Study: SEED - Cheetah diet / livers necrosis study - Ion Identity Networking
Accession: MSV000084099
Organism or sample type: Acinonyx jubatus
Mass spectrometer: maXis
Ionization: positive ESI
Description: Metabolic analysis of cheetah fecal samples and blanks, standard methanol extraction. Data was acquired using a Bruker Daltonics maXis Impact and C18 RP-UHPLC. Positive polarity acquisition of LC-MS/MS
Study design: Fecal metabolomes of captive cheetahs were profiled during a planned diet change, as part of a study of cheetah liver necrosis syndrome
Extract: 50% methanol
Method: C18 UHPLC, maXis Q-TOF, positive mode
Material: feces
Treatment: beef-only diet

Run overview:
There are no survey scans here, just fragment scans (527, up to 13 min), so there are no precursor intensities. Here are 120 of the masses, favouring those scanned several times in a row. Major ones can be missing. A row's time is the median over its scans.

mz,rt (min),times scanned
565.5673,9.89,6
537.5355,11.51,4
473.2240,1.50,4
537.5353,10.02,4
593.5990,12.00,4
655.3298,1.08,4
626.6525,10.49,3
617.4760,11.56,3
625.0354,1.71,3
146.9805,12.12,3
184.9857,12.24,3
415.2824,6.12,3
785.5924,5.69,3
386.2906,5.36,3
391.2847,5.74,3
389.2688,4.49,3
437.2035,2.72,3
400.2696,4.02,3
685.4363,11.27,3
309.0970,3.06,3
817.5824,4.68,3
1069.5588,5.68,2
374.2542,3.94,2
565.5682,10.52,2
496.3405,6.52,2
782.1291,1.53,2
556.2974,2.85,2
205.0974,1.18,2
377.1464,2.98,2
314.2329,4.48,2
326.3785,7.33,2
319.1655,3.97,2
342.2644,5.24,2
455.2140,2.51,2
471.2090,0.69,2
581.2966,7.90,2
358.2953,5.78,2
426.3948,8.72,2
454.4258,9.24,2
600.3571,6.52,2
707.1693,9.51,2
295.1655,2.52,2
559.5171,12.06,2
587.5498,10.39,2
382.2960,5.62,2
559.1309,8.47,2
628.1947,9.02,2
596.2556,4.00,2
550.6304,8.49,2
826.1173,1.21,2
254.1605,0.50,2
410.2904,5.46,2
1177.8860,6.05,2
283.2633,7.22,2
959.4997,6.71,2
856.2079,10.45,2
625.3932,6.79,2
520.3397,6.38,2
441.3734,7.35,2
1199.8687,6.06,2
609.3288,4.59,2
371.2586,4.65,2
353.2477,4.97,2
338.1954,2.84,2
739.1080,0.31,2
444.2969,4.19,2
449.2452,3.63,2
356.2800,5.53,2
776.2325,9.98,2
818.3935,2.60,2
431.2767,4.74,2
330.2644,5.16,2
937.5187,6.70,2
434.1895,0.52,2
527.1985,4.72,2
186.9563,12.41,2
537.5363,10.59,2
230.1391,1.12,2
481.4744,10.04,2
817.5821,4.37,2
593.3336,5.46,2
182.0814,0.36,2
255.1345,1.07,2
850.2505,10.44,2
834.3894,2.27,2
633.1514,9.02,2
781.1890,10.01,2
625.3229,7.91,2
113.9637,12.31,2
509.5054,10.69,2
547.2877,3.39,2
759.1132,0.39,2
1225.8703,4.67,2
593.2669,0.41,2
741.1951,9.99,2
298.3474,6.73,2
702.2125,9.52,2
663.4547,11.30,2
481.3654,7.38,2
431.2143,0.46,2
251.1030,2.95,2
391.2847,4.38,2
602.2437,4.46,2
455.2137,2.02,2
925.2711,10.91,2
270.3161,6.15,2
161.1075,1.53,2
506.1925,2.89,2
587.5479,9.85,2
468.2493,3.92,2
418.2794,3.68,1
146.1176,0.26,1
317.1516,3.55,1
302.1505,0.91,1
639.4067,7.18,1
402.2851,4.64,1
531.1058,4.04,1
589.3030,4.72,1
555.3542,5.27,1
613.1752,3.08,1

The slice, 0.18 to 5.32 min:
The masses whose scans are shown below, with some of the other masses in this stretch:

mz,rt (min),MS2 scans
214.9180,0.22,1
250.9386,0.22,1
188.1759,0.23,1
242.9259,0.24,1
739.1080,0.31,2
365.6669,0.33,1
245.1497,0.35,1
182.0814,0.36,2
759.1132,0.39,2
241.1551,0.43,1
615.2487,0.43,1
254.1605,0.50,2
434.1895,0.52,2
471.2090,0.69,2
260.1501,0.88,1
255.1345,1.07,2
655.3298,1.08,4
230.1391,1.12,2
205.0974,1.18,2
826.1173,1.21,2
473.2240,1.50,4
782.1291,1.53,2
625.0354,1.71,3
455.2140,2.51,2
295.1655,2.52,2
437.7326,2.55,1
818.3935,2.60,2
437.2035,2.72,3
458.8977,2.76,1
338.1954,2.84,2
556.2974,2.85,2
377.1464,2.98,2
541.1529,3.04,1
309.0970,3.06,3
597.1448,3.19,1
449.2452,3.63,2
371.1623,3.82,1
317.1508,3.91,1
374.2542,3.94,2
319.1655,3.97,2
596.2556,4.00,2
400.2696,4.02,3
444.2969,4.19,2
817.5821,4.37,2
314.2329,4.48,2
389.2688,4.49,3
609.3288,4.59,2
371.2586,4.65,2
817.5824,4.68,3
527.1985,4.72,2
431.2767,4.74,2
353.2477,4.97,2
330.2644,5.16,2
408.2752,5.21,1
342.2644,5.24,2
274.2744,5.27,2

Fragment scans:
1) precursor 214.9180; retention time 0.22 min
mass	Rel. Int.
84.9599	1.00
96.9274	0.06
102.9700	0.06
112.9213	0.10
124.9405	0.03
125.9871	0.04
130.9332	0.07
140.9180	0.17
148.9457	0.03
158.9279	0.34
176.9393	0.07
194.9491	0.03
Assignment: Likely inorganic or metal-containing ion. (p = 0.80)

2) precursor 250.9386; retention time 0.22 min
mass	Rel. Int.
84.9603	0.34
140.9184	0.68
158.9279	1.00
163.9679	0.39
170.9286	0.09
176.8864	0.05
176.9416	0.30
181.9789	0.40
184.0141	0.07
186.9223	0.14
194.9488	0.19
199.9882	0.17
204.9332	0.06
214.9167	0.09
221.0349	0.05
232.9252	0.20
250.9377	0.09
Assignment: Likely inorganic or metal-containing ion. (p = 0.80)

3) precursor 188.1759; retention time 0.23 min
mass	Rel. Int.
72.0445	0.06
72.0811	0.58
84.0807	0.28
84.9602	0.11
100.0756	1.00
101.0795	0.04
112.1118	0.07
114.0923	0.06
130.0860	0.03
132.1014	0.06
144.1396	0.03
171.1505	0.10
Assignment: Likely N1-Acetylspermidine, CC(=O)NCCCNCCCCN (C9H21N3O, [M+H]+). (p = 0.86). Likely class: Carboximidic acids and derivatives.
Candidates for C9H21N3O [M+H]+, with the chance of each: N1-Acetylspermidine, CC(=O)NCCCNCCCCN: 86%; something else: 14%
Assigned peaks: 114.0923 C6H12NO+; 112.1118 C7H14N+; 100.0756 C5H10NO+ from *CCCNC(C)=O; 84.0807 C5H10N+; 72.0811 C4H10N+ from *CCCCN; 72.0445 C3H6NO+

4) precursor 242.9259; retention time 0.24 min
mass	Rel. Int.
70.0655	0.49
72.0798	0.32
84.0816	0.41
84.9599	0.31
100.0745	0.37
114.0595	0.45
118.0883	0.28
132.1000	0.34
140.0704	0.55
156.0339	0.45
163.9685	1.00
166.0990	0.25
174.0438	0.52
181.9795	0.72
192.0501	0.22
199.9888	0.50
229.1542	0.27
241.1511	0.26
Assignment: No confident match or formula.

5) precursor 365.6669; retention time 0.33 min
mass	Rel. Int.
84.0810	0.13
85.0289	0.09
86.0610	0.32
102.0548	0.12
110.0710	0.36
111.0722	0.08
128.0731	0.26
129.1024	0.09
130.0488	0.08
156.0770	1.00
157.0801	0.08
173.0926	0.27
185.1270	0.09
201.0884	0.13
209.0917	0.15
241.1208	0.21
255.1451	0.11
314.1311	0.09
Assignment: Low-mass fragments fit 156.0770 C6H10N3O2+, 129.1024 C6H13N2O+, 110.0710 C5H8N3+, 102.0548 C4H8NO2+, 85.0289 C4H5O2+, 84.0810 C5H10N+. Commonly read as 110.0710 (histidine immonium), though other structures fit.

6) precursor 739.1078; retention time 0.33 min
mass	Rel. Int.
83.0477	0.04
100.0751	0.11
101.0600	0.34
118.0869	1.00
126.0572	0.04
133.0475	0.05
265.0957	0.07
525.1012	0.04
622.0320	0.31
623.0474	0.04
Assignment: Low-mass fragments fit 118.0869 C5H12NO2+, 101.0600 C5H9O2+.

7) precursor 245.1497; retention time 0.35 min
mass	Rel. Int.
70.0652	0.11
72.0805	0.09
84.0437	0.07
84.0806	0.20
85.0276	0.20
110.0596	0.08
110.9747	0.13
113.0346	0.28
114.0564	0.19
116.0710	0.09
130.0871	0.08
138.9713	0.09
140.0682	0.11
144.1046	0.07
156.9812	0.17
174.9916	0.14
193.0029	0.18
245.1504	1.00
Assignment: Ion C11H21N2O4+, likely [M+H]+ of C11H20N2O4; structure open. (p = 0.76).
Assigned peaks: 245.1504 precursor; 130.0871 C6H12NO2+; 116.0710 C5H10NO2+; 113.0346 C4H5N2O2+; 110.0596 C6H8NO+; 85.0276 C4H5O2+; 84.0806 C5H10N+; 84.0437 C4H6NO+; 72.0805 C4H10N+; 70.0652 C4H8N+

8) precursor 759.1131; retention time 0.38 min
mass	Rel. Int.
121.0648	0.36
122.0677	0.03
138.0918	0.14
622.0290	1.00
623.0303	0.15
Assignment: Low-mass fragments fit 138.0918 C8H12NO+, 121.0648 C8H9O+.

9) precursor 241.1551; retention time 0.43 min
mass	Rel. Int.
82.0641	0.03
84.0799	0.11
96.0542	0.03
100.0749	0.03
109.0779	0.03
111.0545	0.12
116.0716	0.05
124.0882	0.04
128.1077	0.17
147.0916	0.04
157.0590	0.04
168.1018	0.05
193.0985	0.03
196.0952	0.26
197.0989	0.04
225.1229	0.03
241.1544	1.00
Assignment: Composition C12H21N2O3+; not identified further. A better scan would help confirm this. (p = 0.92).
Assigned peaks: 241.1544 precursor; 225.1229 C11H17N2O3+; 168.1018 C9H14NO2+; 147.0916 C9H11N2+; 128.1077 C7H14NO+; 116.0716 C5H10NO2+; 111.0545 C5H7N2O+; 100.0749 C5H10NO+; 84.0799 C5H10N+

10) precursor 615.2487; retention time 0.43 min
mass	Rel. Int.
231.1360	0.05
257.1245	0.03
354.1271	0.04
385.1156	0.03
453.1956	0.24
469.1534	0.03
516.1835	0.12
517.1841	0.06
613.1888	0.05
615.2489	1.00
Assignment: Tentative composition C24H40N4NaO13+. (p = 0.54).
Assigned peaks: 615.2489 precursor; 516.1835 C21H30N3O12+; 469.1534 C17H26N4NaO10+; 453.1956 C18H30N4NaO8+; 354.1271 C13H21N3NaO7+; 257.1245 C10H17N4O4+; 231.1360 C13H20NaO2+

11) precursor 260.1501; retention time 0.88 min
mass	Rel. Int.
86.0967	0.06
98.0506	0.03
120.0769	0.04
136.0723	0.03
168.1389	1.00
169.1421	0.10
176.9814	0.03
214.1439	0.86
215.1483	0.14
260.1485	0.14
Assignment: Ion C12H22NO5+, likely [M+H]+ of C12H21NO5; structure open. (p = 0.85).
Assigned peaks: 260.1485 precursor; 214.1439 C11H20NO3+; 168.1389 C10H18NO+; 86.0967 C5H12N+

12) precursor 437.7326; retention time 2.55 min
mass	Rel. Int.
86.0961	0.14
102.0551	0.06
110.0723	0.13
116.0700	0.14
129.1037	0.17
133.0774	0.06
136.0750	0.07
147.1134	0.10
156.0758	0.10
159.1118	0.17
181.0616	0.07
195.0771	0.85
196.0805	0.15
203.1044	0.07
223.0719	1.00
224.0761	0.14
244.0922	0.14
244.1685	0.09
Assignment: Low-mass fragments fit 147.1134 C6H15N2O2+, 102.0551 C4H8NO2+, 86.0961 C5H12N+.

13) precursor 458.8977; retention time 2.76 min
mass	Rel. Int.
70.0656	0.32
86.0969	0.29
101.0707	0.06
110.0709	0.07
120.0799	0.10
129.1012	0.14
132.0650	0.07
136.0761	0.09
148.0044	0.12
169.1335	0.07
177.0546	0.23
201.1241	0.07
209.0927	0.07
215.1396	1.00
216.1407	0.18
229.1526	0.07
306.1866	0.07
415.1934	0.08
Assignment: Low-mass fragments fit 169.1335 C9H17N2O+, 136.0761 C8H10NO+, 132.0650 C5H10NO3+, 110.0709 C5H8N3+, 101.0707 C4H9N2O+, 86.0969 C5H12N+, 70.0656 C4H8N+. Commonly read as 86.0969 (leucine or isoleucine immonium), 70.0656 (proline immonium), though other structures fit.

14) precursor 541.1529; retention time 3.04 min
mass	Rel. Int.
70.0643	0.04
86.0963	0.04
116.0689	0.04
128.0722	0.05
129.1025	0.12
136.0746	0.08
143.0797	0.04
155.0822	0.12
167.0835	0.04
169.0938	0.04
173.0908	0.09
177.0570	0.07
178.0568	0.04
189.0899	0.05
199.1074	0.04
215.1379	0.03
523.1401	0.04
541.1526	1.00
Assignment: Low-mass fragments fit 155.0822 C7H11N2O2+, 129.1025 C6H13N2O+, 86.0963 C5H12N+. Commonly read as 86.0963 (leucine or isoleucine immonium), though other structures fit.

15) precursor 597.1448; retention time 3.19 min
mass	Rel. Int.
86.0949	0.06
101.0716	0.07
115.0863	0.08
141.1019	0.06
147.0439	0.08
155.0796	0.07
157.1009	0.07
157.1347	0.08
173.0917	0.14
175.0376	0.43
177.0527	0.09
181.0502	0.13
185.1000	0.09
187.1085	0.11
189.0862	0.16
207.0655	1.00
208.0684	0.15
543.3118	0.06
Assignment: Tentative composition C26H29O16+. A better scan would help confirm this. (p = 0.77).
Assigned peaks: 207.0655 C11H11O4+; 181.0502 C9H9O4+; 157.1009 C12H13+; 147.0439 C9H7O2+

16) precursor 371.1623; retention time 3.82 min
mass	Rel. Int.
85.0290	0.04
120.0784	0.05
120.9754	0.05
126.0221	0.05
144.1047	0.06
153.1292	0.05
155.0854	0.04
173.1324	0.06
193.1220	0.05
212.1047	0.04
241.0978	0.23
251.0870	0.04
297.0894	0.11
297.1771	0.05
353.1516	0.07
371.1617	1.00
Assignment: Mass differences fit H2O to 353.1516. Low-mass fragments fit 173.1324 C13H17+, 155.0854 C12H11+, 85.0290 C4H5O2+.

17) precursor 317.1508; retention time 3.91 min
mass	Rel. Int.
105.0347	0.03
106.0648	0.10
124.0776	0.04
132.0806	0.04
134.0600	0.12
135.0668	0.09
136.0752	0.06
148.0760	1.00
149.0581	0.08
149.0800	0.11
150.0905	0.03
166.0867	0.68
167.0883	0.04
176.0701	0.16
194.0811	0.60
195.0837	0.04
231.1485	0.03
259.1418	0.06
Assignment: Ion C17H21N2O4+, likely [M+H]+ of C17H20N2O4; structure open. (p = 0.85).
Candidates for C17H20N2O4 [M+H]+, with the chance of each: Cc1c(C=O)[nH]c(Cc2[nH]c(C=O)c(C)c2CCC(=O)O)c1C (in silico): 13%; Cc1c(C=O)[nH]c(Cc2[nH]c(C=O)c(CCC(=O)O)c2C)c1C (in silico): 3%; something else: 84%
Assigned peaks: 194.0811 C10H12NO3+; 176.0701 C10H10NO2+; 166.0867 C9H12NO2+; 148.0760 C9H10NO+; 136.0752 C8H10NO+; 134.0600 C8H8NO+; 106.0648 C7H8N+

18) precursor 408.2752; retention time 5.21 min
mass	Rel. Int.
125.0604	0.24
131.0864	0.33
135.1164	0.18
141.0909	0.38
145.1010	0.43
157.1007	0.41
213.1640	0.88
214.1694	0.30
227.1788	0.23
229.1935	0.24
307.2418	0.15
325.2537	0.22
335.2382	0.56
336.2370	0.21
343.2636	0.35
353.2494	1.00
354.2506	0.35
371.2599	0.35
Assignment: Tentative composition C23H38NO5+.

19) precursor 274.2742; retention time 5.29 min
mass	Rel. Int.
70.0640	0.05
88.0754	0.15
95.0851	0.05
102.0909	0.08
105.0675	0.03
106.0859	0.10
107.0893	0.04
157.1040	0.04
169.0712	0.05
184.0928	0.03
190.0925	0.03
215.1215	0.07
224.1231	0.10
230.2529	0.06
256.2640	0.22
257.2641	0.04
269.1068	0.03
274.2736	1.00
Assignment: Tentatively Lauryldiethanolamine, CCCCCCCCCCCCN(CCO)CCO or a related isomer (C16H35NO2, [M+H]+).

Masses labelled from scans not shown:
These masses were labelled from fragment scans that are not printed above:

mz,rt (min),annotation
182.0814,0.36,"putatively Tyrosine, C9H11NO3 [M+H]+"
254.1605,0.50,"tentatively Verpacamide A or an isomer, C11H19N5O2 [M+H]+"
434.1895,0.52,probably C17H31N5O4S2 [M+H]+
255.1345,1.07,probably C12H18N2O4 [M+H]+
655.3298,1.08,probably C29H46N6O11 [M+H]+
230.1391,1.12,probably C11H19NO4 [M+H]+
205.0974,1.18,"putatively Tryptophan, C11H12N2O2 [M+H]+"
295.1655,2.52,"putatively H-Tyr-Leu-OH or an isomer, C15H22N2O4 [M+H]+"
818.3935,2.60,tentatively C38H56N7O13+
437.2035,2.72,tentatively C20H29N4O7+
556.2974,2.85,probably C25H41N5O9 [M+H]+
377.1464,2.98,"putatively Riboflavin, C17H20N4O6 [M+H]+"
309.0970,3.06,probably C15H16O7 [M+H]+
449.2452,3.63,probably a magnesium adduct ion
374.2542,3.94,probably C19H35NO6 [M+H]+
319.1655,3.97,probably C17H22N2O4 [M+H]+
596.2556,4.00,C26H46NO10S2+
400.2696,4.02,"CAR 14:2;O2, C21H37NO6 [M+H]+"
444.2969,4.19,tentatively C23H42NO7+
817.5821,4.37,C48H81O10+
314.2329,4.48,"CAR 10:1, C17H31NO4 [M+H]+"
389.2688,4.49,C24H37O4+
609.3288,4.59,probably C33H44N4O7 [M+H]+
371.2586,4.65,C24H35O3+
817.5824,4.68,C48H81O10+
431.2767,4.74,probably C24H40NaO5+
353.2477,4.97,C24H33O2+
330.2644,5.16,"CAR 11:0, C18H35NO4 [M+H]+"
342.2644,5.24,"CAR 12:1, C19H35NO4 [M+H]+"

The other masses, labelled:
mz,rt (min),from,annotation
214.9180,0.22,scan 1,probably an inorganic or metal-containing ion
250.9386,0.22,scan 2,probably an inorganic or metal-containing ion
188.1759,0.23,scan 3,"likely N1-Acetylspermidine, C9H21N3O [M+H]+"
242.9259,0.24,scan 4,unknown
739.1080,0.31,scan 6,unknown
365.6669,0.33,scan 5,unknown
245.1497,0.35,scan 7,probably C11H20N2O4 [M+H]+
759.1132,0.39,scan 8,unknown
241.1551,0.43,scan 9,probably C12H21N2O3+
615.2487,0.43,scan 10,tentatively C24H40N4NaO13+
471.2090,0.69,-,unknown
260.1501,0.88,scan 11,probably C12H21NO5 [M+H]+
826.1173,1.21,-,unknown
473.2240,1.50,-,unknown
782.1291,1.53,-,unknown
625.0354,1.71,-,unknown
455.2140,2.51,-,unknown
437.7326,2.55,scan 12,unknown
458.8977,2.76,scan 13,unknown
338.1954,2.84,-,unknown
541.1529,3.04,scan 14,unknown
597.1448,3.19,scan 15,tentatively C26H29O16+
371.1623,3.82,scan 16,unknown
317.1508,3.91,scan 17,probably C17H20N2O4 [M+H]+
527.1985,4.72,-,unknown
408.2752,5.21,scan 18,tentatively C23H38NO5+
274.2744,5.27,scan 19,"tentatively Lauryldiethanolamine or an isomer, C16H35NO2 [M+H]+, usually a lab contaminant"